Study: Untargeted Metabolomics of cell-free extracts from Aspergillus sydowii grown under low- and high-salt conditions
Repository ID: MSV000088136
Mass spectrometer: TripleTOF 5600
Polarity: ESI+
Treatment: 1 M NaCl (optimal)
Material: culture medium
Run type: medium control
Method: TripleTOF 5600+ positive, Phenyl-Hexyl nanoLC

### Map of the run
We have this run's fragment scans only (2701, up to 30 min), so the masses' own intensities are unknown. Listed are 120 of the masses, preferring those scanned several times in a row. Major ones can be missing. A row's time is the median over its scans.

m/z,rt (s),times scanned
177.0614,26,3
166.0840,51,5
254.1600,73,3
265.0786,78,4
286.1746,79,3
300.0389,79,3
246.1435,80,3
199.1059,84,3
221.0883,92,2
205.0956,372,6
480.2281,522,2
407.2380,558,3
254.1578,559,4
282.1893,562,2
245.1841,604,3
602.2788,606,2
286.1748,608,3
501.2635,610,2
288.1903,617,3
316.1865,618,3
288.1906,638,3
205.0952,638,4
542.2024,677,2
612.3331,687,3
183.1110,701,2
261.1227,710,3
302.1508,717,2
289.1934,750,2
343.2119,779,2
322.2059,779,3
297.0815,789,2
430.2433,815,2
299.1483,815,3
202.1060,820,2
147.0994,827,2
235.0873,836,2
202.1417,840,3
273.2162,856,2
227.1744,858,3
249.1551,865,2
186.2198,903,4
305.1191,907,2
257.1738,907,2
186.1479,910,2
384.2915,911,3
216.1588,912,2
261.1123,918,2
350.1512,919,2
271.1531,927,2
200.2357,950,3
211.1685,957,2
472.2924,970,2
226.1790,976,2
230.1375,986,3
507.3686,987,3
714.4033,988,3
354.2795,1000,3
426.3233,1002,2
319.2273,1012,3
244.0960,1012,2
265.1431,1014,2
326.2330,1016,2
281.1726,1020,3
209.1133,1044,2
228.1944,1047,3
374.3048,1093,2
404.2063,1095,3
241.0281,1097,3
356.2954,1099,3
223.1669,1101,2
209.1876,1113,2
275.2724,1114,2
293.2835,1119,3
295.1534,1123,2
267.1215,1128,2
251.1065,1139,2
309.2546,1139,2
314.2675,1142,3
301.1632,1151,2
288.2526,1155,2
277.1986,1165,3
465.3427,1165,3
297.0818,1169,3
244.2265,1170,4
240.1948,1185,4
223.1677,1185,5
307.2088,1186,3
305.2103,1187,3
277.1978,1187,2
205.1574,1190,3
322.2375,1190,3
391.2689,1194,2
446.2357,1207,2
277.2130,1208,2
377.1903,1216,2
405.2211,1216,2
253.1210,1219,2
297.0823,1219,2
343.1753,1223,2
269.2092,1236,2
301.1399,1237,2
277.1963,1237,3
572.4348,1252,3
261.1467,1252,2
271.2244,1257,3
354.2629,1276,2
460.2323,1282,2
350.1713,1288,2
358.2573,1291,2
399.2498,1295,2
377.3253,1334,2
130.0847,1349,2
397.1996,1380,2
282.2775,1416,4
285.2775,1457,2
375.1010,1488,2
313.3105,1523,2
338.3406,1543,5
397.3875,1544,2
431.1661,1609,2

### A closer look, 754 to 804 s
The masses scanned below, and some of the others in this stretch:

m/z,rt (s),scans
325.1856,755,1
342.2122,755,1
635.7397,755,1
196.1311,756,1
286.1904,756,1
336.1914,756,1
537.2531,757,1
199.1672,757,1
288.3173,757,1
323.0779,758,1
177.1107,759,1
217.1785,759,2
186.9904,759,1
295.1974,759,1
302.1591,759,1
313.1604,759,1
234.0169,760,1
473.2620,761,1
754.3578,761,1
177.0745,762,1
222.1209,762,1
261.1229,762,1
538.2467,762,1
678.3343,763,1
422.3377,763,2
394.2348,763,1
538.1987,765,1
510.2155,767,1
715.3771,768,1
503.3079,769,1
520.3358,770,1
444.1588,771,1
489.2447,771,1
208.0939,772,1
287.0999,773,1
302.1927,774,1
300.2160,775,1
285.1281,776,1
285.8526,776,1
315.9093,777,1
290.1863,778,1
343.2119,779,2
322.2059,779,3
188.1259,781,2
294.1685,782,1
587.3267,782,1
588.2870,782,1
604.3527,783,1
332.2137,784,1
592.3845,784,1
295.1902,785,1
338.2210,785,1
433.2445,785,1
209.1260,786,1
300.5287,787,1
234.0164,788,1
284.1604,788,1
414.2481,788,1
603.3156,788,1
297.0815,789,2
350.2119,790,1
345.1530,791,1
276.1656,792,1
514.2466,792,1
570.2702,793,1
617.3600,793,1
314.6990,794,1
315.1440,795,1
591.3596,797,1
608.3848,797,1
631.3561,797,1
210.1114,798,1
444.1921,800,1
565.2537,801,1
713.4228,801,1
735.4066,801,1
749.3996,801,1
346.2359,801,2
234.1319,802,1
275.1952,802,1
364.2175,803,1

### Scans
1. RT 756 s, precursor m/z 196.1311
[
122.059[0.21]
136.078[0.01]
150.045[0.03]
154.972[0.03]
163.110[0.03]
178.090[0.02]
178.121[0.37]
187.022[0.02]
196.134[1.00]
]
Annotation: Tentative composition C9H19NNaO2+. (p = 0.57).
Peak formulas, by exact mass: m/z 122.059 C5H9NNaO+ loss of C4H10O | m/z 178.121 C9H17NNaO+ loss of H2O | m/z 196.134 precursor

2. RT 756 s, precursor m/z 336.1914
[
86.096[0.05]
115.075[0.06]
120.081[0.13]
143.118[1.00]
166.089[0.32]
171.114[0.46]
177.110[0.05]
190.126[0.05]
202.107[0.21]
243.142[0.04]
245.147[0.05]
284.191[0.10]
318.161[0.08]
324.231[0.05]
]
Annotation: C17H26N3O4+; most likely C17H25N3O4 as [M+H]+. No structure assigned. (p = 0.94).
Possible structures for C17H25N3O4 [M+H]+ (probability): Gly-Leu-Phe, CC(C)CC(NC(=O)CN)C(=O)NC(Cc1ccccc1)C(=O)O: 19% | Leu-Gly-Phe, CC(C)CC(N)C(=O)NCC(=O)NC(Cc1ccccc1)C(=O)O: 5% | Val-Ala-Phe, CC(NC(=O)C(N)C(C)C)C(=O)NC(Cc1ccccc1)C(=O)O: 4% | not listed: 72%
Peak formulas, by exact mass: m/z 86.096 C5H12N+ | m/z 115.075 C6H11O2+ | m/z 120.081 C8H10N+ | m/z 143.118 C7H15N2O+ loss of C10H11NO3 | m/z 171.114 C8H15N2O2+ loss of C9H11NO2 | m/z 202.107 C9H16NO4+ loss of C8H10N2 | m/z 243.142 C16H19O2+ loss of CH7N3O2

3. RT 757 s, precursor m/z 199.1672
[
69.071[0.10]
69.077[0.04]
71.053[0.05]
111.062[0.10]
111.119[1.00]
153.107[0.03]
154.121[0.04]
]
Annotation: Composition C12H23O2+; not identified further. (p = 0.92).
Peak formulas, by exact mass: m/z 69.071 C5H9+ loss of C7H14O2 | m/z 111.119 C8H15+ loss of C4H8O2

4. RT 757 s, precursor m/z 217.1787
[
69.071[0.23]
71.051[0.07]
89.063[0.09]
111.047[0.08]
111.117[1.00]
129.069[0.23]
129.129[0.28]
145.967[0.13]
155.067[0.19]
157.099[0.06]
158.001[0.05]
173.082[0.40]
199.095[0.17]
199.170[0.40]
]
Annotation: C12H25O3+; most likely C12H24O3 as [M+H]+. No structure assigned. (p = 0.93).
Possible structures for C12H24O3 [M+H]+ (probability): CC(C)C(=O)OCC(C)(C)C(O)C(C)C: 20% | 3-hydroxy-2,4,4-trimethylpentyl 2-methylpropanoate, CC(C)C(=O)OCC(C)C(O)C(C)(C)C: 3% | Propanoic acid, 2-methyl-, 2-ethyl-3-hydroxyhexyl ester, CCCC(O)C(CC)COC(=O)C(C)C: 3% | not listed: 74%
Peak formulas, by exact mass: m/z 69.071 C5H9+ loss of C7H16O3 | m/z 71.051 C4H7O+ loss of C8H18O2 | m/z 111.117 C8H15+ loss of C4H10O3 | m/z 129.129 C8H17O+ loss of C4H8O2 | m/z 199.170 C12H23O2+ loss of H2O

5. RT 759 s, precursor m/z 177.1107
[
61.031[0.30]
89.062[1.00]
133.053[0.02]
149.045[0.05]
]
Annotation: Tentative composition C8H17O4+. Much of the strong signal is not assigned to this ion.

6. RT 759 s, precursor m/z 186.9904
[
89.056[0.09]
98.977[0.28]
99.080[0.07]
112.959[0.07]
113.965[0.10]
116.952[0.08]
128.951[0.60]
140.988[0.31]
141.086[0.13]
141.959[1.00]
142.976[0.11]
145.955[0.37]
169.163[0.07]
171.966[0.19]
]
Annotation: Reads as inorganic or metal-containing ion. (p = 0.80)

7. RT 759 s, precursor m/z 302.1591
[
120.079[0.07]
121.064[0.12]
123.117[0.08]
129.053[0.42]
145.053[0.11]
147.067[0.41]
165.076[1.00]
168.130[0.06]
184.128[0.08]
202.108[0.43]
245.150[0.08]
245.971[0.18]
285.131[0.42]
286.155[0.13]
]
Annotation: Composition C14H24NO6+; not identified further. This scan alone may not settle the call. (p = 0.94).
Peak formulas, by exact mass: m/z 121.064 C8H9O+ loss of C6H15NO5 | m/z 123.117 C9H15+ loss of C5H9NO6 | m/z 129.053 C6H9O3+ loss of C8H15NO3 | m/z 147.067 C6H11O4+ loss of C8H13NO2 | m/z 165.076 C6H13O5+ loss of C8H11NO | m/z 202.108 C9H16NO4+ loss of C5H8O2

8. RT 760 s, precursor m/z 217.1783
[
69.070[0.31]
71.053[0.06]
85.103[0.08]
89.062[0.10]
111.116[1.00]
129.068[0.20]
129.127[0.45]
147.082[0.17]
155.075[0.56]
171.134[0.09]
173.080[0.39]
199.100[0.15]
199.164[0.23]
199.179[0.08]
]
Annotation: C12H25O3+; most likely C12H24O3 as [M+H]+. No structure assigned.

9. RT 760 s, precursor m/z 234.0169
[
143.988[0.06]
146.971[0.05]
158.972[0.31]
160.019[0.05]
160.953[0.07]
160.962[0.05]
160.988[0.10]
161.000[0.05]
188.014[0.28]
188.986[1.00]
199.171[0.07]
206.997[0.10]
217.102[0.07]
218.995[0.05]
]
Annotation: Reads as inorganic or metal-containing ion. (p = 0.80)

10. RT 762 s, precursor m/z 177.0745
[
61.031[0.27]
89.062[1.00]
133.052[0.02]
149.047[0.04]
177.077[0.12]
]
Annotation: C7H13O5+; most likely C7H12O5 as [M+H]+. No structure assigned. (p = 0.76).
Peak formulas, by exact mass: m/z 89.062 C4H9O2+ loss of C3H4O3 | m/z 177.077 precursor

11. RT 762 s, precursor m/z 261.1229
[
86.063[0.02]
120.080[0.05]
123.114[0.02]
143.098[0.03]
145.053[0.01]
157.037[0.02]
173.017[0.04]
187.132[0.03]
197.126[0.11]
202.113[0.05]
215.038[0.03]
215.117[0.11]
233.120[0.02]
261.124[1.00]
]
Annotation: Tentative composition C14H17N2O3+.

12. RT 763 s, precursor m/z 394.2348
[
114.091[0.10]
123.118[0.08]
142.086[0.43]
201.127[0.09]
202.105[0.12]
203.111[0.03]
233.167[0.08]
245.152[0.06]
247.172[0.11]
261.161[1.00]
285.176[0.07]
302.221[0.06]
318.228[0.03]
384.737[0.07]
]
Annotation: C20H32N3O5+; most likely C20H31N3O5 as [M+H]+. No structure assigned. This scan alone may not settle the call. (p = 0.74).
Peak formulas, by exact mass: m/z 114.091 C6H12NO+ | m/z 123.118 C9H15+ | m/z 142.086 C7H12NO2+ | m/z 233.167 C14H21N2O+ loss of C6H11NO4 | m/z 247.172 C16H23O2+ loss of C4H9N3O3 | m/z 261.161 C15H21N2O2+ loss of C5H11NO3

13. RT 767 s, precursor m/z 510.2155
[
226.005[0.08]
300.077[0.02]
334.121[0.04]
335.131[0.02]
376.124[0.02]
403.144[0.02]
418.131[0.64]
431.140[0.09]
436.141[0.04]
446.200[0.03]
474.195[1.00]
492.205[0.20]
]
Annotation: Tentative composition C28H32NO8+. (p = 0.57).
Peak formulas, by exact mass: m/z 474.195 C28H28NO6+ loss of 2 H2O | m/z 492.205 C28H30NO7+ loss of H2O

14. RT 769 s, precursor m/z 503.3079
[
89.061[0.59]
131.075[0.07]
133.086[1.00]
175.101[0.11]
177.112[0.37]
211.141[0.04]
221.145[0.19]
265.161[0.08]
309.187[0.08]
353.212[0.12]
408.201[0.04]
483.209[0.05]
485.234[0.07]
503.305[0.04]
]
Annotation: C22H46O12, seen as [M+H]+; assigned to undecaethylene glycol, OCCOCCOCCOCCOCCOCCOCCOCCOCCOCCOCCO. (p = 0.93).
Possible structures for C22H46O12 [M+H]+ (probability): undecaethylene glycol, OCCOCCOCCOCCOCCOCCOCCOCCOCCOCCOCCO: 93% | not listed: 7%
Peak formulas, by exact mass: m/z 89.061 C4H9O2+ from *CCOCCO | m/z 133.086 C6H13O3+ from *CCOCCOCCO | m/z 177.112 C8H17O4+ from *CCOCCOCCOCCO | m/z 265.161 C19H21O+ | m/z 503.305 precursor

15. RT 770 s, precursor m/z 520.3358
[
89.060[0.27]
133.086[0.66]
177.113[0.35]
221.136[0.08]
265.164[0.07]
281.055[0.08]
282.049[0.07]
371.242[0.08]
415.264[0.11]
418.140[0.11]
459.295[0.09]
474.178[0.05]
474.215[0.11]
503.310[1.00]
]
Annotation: Comes out with scan 14, and together they fit one molecule, C22H46O12, as [M+H]+ there and [M+NH4]+ here. Likely undecaethylene glycol, OCCOCCOCCOCCOCCOCCOCCOCCOCCOCCOCCO (C22H46O12, [M+NH4]+). (p = 0.72). Class: Organooxygen compounds.
Possible structures for C22H46O12 [M+NH4]+ (probability): undecaethylene glycol, OCCOCCOCCOCCOCCOCCOCCOCCOCCOCCOCCO: 72% | not listed: 28%
Peak formulas, by exact mass: m/z 89.060 C4H9O2+ from *CCOCCO | m/z 133.086 C6H13O3+ from *CCOCCOCCO | m/z 177.113 C8H17O4+ from *CCOCCOCCOCCO | m/z 265.164 C12H25O6+ from *CCOCCOCCOCCOCCOCCO | m/z 371.242 C20H35O6+ | m/z 503.310 C22H47O12+ loss of NH3

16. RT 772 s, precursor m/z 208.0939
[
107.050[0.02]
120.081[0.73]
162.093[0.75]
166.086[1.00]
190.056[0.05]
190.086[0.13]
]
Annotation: C11H13NO3, seen as [M+H]+; assigned to N-acetylphenylalanine, CC(=O)NC(Cc1ccccc1)C(=O)O. (p = 0.92). Class: Carboxylic acids and derivatives.
Possible structures for C11H13NO3 [M+H]+ (probability): N-acetylphenylalanine, CC(=O)NC(Cc1ccccc1)C(=O)O: 92% | not listed: 8%
Peak formulas, by exact mass: m/z 120.081 C8H10N+ phenylalanine immonium | m/z 162.093 C10H12NO+ loss of CH2O2 | m/z 166.086 C9H12NO2+ loss of C2H2O | m/z 190.086 C11H12NO2+ loss of H2O

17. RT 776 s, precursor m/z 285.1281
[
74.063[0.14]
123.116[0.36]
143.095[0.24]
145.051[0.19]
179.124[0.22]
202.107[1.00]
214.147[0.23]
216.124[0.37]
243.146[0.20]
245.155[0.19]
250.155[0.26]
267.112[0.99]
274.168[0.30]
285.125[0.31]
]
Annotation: Tentative composition C12H22NaO6+. Another ion of the same compound would help confirm this. Much of the strong signal is not assigned to this ion.

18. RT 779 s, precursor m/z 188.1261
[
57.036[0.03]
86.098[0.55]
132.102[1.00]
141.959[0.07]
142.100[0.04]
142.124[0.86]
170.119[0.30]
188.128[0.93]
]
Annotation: C9H18NO3+; most likely C9H17NO3 as [M+H]+. No structure assigned. (p = 0.99). Class: Carboxylic acids and derivatives.
Peak formulas, by exact mass: m/z 86.098 C5H12N+ loss of C4H6O3 | m/z 132.102 C6H14NO2+ loss of C3H4O | m/z 142.124 C8H16NO+ loss of CH2O2 | m/z 170.119 C9H16NO2+ loss of H2O | m/z 188.128 precursor

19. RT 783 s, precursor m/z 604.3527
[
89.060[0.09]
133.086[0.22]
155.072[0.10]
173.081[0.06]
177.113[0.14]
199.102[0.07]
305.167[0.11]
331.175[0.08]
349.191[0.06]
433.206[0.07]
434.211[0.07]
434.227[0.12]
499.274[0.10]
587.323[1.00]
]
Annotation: C26H54NO14+; most likely C26H50O14 as [M+NH4]+. No structure assigned. (p = 0.91).
Peak formulas, by exact mass: m/z 89.060 C4H9O2+ | m/z 133.086 C6H13O3+ | m/z 155.072 C8H11O3+ | m/z 173.081 C8H13O4+ | m/z 177.113 C8H17O4+ | m/z 434.227 C16H36NO12+ loss of C10H18O2 | m/z 499.274 C22H43O12+ loss of C4H11NO2 | m/z 587.323 C26H51O14+ loss of NH3

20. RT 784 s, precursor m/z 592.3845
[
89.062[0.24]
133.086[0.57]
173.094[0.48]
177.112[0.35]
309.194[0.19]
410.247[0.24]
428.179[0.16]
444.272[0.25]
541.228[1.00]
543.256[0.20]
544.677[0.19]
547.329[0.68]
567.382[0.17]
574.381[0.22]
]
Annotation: Tentative composition C26H58NO13+. This scan alone may not settle the call.

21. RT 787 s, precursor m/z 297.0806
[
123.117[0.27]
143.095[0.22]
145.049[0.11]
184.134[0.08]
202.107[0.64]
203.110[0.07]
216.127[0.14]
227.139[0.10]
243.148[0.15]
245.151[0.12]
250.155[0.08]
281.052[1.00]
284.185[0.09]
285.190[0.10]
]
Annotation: Likely magnesium adduct ion: MgC12H17O7+. (p = 0.52)

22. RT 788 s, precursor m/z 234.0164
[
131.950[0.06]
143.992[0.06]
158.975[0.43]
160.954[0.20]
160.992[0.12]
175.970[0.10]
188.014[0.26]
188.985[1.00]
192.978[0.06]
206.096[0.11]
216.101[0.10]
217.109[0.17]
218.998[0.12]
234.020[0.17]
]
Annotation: Reads as inorganic or metal-containing ion. This scan alone may not settle the call. (p = 0.73)

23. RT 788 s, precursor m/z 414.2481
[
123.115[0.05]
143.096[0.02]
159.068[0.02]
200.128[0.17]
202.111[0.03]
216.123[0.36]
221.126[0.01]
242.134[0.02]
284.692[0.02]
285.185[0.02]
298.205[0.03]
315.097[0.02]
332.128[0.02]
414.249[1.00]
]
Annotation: Tentative composition C21H36NO7+. (p = 0.64).
Peak formulas, by exact mass: m/z 159.068 C7H11O4+ | m/z 200.128 C10H18NO3+ | m/z 216.123 C10H18NO4+ loss of C11H18O3 | m/z 285.185 C19H25O2+ | m/z 298.205 C16H28NO4+ loss of C5H8O3 | m/z 414.249 precursor

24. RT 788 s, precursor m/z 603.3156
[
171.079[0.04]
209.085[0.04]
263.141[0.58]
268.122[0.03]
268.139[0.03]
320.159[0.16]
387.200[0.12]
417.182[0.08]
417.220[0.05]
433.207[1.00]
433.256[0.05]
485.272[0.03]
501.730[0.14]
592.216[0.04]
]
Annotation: C29H43N6O8+; most likely C29H42N6O8 as [M+H]+. No structure assigned. (p = 0.91). Class: Carboxylic acids and derivatives.
Peak formulas, by exact mass: m/z 263.141 C14H19N2O3+ | m/z 417.182 C20H25N4O6+ loss of C9H18N2O2

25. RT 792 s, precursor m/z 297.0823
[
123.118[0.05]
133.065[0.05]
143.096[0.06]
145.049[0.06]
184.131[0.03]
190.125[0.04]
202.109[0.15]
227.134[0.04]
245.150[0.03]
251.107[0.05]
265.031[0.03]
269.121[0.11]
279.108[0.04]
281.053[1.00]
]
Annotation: [M+Na]+ of C12H13F3N2O2; best candidate, uncertain: Fluzinamide, CNC(=O)N1CC(Oc2cccc(C(F)(F)F)c2)C1. (p = 0.58).
Possible structures for C12H13F3N2O2 [M+Na]+ (probability): Fluzinamide, CNC(=O)N1CC(Oc2cccc(C(F)(F)F)c2)C1: 58% | not listed: 42%
Peak formulas, by exact mass: m/z 145.049 C4H8F3O2+ loss of C8H5N2Na | m/z 281.053 C11H9F3N2NaO2+ loss of CH4

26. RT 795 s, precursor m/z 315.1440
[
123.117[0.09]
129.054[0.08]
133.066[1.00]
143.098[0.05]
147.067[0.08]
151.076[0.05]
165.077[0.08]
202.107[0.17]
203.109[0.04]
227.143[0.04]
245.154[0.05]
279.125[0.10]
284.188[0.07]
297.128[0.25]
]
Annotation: C15H23O7+; most likely C15H22O7 as [M+H]+. No structure assigned. (p = 0.94). Class: Benzene and substituted derivatives.
Possible structures for C15H22O7 [M+H]+ (probability): [(2S,3R,4R,5R)-2,3,4,5,6-pentahydroxyhexyl] 4-ethylbenzoate, CCc1ccc(C(=O)OCC(O)C(O)C(O)C(O)CO)cc1: 29% | not listed: 71%
Peak formulas, by exact mass: m/z 123.117 C9H15+ loss of C6H8O7 | m/z 129.054 C6H9O3+ loss of C9H14O4 | m/z 133.066 C9H9O+ loss of C6H14O6 | m/z 147.067 C6H11O4+ loss of C9H12O3 | m/z 151.076 C9H11O2+ loss of C6H12O5 | m/z 165.077 C6H13O5+ loss of C9H10O2 | m/z 279.125 C15H19O5+ loss of 2 H2O

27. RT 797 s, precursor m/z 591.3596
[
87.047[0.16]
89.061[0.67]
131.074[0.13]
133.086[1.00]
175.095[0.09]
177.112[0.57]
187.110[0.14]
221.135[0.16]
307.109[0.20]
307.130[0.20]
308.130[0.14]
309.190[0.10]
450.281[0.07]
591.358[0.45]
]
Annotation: Likely HO-PEG13-OH, OCCOCCOCCOCCOCCOCCOCCOCCOCCOCCOCCOCCOCCO (C26H54O14, [M+H]+). (p = 0.88). Class: Organooxygen compounds.
Possible structures for C26H54O14 [M+H]+ (probability): HO-PEG13-OH, OCCOCCOCCOCCOCCOCCOCCOCCOCCOCCOCCOCCOCCO: 88% | not listed: 12%
Peak formulas, by exact mass: m/z 89.061 C4H9O2+ from *CCOCCO | m/z 133.086 C6H13O3+ from *CCOCCOCCO | m/z 175.095 C8H15O4+ | m/z 177.112 C8H17O4+ from *CCOCCOCCOCCO | m/z 221.135 C17H17+ | m/z 591.358 precursor

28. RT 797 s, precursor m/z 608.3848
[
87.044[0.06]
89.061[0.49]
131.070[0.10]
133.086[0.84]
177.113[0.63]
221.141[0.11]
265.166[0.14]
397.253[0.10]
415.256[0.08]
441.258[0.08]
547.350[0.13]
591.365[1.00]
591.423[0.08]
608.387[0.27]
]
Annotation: Comes out with scan 27, and the two masses fit one molecule, C26H54O14, as [M+H]+ there and [M+NH4]+ here. Likely HO-PEG13-OH, OCCOCCOCCOCCOCCOCCOCCOCCOCCOCCOCCOCCOCCO (C26H54O14, [M+NH4]+). (p = 0.83).
Possible structures for C26H54O14 [M+NH4]+ (probability): HO-PEG13-OH, OCCOCCOCCOCCOCCOCCOCCOCCOCCOCCOCCOCCOCCO: 83% | not listed: 17%
Peak formulas, by exact mass: m/z 87.044 C4H7O2+ | m/z 89.061 C4H9O2+ from *CCOCCO | m/z 131.070 C6H11O3+ | m/z 133.086 C6H13O3+ from *CCOCCOCCO | m/z 177.113 C8H17O4+ from *CCOCCOCCOCCO | m/z 221.141 C10H21O5+ from *CCOCCOCCOCCOCCO | m/z 265.166 C12H25O6+ from *CCOCCOCCOCCOCCOCCO | m/z 415.256 C18H39O10+ from *OCCOCCOCCOCCOCCOCCOCCOCCOCCO | m/z 591.365 C26H55O14+ loss of NH3 | m/z 608.387 precursor

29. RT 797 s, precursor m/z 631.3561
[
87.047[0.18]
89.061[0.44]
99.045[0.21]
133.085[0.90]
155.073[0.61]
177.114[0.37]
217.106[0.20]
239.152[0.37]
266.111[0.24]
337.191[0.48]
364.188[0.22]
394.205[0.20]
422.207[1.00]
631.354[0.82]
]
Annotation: Tentative composition C28H55O15+. This scan alone may not settle the call. (p = 0.72).
Peak formulas, by exact mass: m/z 89.061 C4H9O2+ | m/z 99.045 C5H7O2+ | m/z 133.085 C6H13O3+ | m/z 155.073 C8H11O3+ | m/z 177.114 C8H17O4+ | m/z 217.106 C10H17O5+ | m/z 239.152 C10H23O6+ | m/z 337.191 C15H29O8+ | m/z 631.354 precursor

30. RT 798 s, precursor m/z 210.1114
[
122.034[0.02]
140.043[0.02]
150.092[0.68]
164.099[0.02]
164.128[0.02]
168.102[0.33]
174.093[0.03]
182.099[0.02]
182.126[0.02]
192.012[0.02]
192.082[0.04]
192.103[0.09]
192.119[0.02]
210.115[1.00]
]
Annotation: C11H16NO3+; most likely C11H15NO3 as [M+H]+. No structure assigned. (p = 0.79).
Peak formulas, by exact mass: m/z 150.092 C9H12NO+ loss of C2H4O2 | m/z 168.102 C9H14NO2+ loss of C2H2O | m/z 174.093 C11H12NO+ loss of 2 H2O | m/z 192.103 C11H14NO2+ loss of H2O | m/z 210.115 precursor

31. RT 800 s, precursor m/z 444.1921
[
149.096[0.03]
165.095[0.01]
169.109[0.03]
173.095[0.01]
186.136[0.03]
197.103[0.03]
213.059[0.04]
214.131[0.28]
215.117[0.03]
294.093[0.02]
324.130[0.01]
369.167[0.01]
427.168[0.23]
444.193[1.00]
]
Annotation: C18H30N5O6S+; most likely C18H29N5O6S as [M+H]+. No structure assigned. (p = 0.98).
Peak formulas, by exact mass: m/z 149.096 C10H13O+ | m/z 165.095 C7H17O2S+ | m/z 169.109 C7H13N4O+ | m/z 173.095 C7H13N2O3+ | m/z 186.136 C7H16N5O+ | m/z 213.059 C10H13O3S+ | m/z 214.131 C8H16N5O2+ | m/z 294.093 C13H16N3O3S+ loss of C5H14N2O3 | m/z 427.168 C18H27N4O6S+ loss of NH3 | m/z 444.193 precursor

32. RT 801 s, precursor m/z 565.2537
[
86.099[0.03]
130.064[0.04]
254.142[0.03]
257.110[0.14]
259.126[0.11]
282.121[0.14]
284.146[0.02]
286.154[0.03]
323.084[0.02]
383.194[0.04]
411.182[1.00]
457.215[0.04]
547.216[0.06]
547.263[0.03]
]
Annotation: Tentative composition C32H33N6O4+. (p = 0.58).
Possible structures for C32H32N6O4 [M+H]+ (probability): O=C1NC(Cc2cn(C34CC5C(=O)N6CCCC6C(=O)N5C3Nc3ccccc34)c3ccccc23)C(=O)N2CCCC12 (in silico): 11% | Iso-naseseazine B, O=C1NC(Cc2c[nH]c3cc(C45CC6C(=O)N7CCCC7C(=O)N6C4Nc4ccccc45)ccc23)C(=O)N2CCCC12: 8% | not listed: 81%
Peak formulas, by exact mass: m/z 257.110 C18H13N2+ | m/z 259.126 C18H15N2+ | m/z 282.121 C11H16N5O4+ | m/z 383.194 C22H27N2O4+ loss of C10H6N4

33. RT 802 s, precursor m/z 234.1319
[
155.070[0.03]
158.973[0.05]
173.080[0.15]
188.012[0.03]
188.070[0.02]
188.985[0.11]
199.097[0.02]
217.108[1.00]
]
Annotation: Likely Lactone G (AA-DEG), O=C1CCCCC(=O)OCCOCCO1 (C10H16O5, [M+NH4]+). (p = 0.90).
Possible structures for C10H16O5 [M+NH4]+ (probability): Lactone G (AA-DEG), O=C1CCCCC(=O)OCCOCCO1: 90% | not listed: 10%
Peak formulas, by exact mass: m/z 217.108 C10H17O5+ loss of NH3

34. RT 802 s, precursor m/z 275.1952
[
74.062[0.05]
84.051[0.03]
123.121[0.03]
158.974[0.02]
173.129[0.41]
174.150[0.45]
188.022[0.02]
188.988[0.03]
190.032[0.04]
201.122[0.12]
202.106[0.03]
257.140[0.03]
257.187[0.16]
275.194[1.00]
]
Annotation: C13H27N2O4+; most likely C13H26N2O4 as [M+H]+. No structure assigned. (p = 0.95).
Peak formulas, by exact mass: m/z 74.062 C3H8NO+ | m/z 173.129 C8H17N2O2+ loss of C5H10O2 | m/z 174.150 C9H20NO2+ loss of C4H7NO2 | m/z 202.106 C9H16NO4+ loss of C4H11N | m/z 257.187 C13H25N2O3+ loss of H2O

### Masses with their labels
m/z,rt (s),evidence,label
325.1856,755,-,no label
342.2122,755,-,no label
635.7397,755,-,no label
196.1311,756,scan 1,tentatively C9H19NNaO2+
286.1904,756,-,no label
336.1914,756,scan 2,probably C17H25N3O4 [M+H]+
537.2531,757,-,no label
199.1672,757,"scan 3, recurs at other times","C12H23O2+ (perhaps background, or a peak's tail)"
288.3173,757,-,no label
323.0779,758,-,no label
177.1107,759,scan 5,tentatively C8H17O4+ (the spectrum may be mixed)
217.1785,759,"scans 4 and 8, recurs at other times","probably C12H24O3 [M+H]+ (perhaps background, or a peak's tail)"
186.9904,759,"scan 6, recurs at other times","probably an inorganic or metal-containing ion (perhaps background, or a peak's tail)"
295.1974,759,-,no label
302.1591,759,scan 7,probably C14H24NO6+
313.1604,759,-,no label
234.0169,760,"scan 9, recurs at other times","probably an inorganic or metal-containing ion (perhaps background, or a peak's tail)"
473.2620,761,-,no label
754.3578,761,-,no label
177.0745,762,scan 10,probably C7H12O5 [M+H]+
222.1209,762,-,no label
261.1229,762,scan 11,tentatively C14H17N2O3+
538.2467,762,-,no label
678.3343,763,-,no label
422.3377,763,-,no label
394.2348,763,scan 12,probably C20H31N3O5 [M+H]+
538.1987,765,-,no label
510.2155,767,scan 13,tentatively C28H32NO8+
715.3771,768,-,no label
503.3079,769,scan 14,"undecaethylene glycol, C22H46O12 [M+H]+, usually a lab contaminant"
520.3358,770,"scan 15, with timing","probably [M+NH4]+ of the molecule that gives 503.3079 (undecaethylene glycol), usually a lab contaminant"
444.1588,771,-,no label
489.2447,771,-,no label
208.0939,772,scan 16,"N-acetylphenylalanine, C11H13NO3 [M+H]+"
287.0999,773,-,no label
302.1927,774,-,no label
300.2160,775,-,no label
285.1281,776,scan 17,tentatively C12H22NaO6+ (the spectrum may be mixed)
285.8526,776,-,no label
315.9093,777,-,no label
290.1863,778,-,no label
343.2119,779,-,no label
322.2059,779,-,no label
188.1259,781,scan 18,probably C9H17NO3 [M+H]+
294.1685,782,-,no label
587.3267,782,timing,probably [M+H]+ of the molecule that gives 604.3527 (C26H50O14)
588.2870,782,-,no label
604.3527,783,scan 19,probably C26H50O14 [M+NH4]+
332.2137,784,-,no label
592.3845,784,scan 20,tentatively C26H58NO13+
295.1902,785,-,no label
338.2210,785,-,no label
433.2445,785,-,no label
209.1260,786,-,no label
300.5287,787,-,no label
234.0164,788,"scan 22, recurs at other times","probably an inorganic or metal-containing ion (perhaps background, or a peak's tail)"
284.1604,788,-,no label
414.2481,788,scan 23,tentatively C21H36NO7+
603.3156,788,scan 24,probably C29H42N6O8 [M+H]+
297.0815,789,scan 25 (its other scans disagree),"tentatively Fluzinamide, C12H13F3N2O2 [M+Na]+"
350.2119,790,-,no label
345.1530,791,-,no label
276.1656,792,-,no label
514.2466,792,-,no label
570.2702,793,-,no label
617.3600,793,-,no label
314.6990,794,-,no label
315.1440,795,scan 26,probably C15H22O7 [M+H]+
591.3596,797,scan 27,"likely HO-PEG13-OH, C26H54O14 [M+H]+, usually a lab contaminant"
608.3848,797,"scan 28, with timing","probably [M+NH4]+ of the molecule that gives 591.3596 (likely HO-PEG13-OH), usually a lab contaminant"
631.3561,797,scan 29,tentatively C28H55O15+
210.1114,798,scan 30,probably C11H15NO3 [M+H]+
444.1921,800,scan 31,probably C18H29N5O6S [M+H]+
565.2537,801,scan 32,tentatively C32H33N6O4+
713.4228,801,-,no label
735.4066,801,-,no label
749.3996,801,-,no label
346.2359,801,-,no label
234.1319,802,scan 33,"likely Lactone G (AA-DEG), C10H16O5 [M+NH4]+, usually a lab contaminant"
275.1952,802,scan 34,probably C13H26N2O4 [M+H]+
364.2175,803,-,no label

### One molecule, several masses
- At 769 s, 2 masses probably come from one molecule, undecaethylene glycol (C22H46O12), usually a lab contaminant: 503.3079 [M+H]+ and 520.3358 [M+NH4]+.
- At 783 s, 2 masses probably come from one molecule, C26H50O14: 604.3527 [M+NH4]+ and 587.3267 [M+H]+.
- At 797 s, 2 masses probably come from one molecule, likely HO-PEG13-OH (C26H54O14), usually a lab contaminant: 591.3596 [M+H]+ and 608.3848 [M+NH4]+.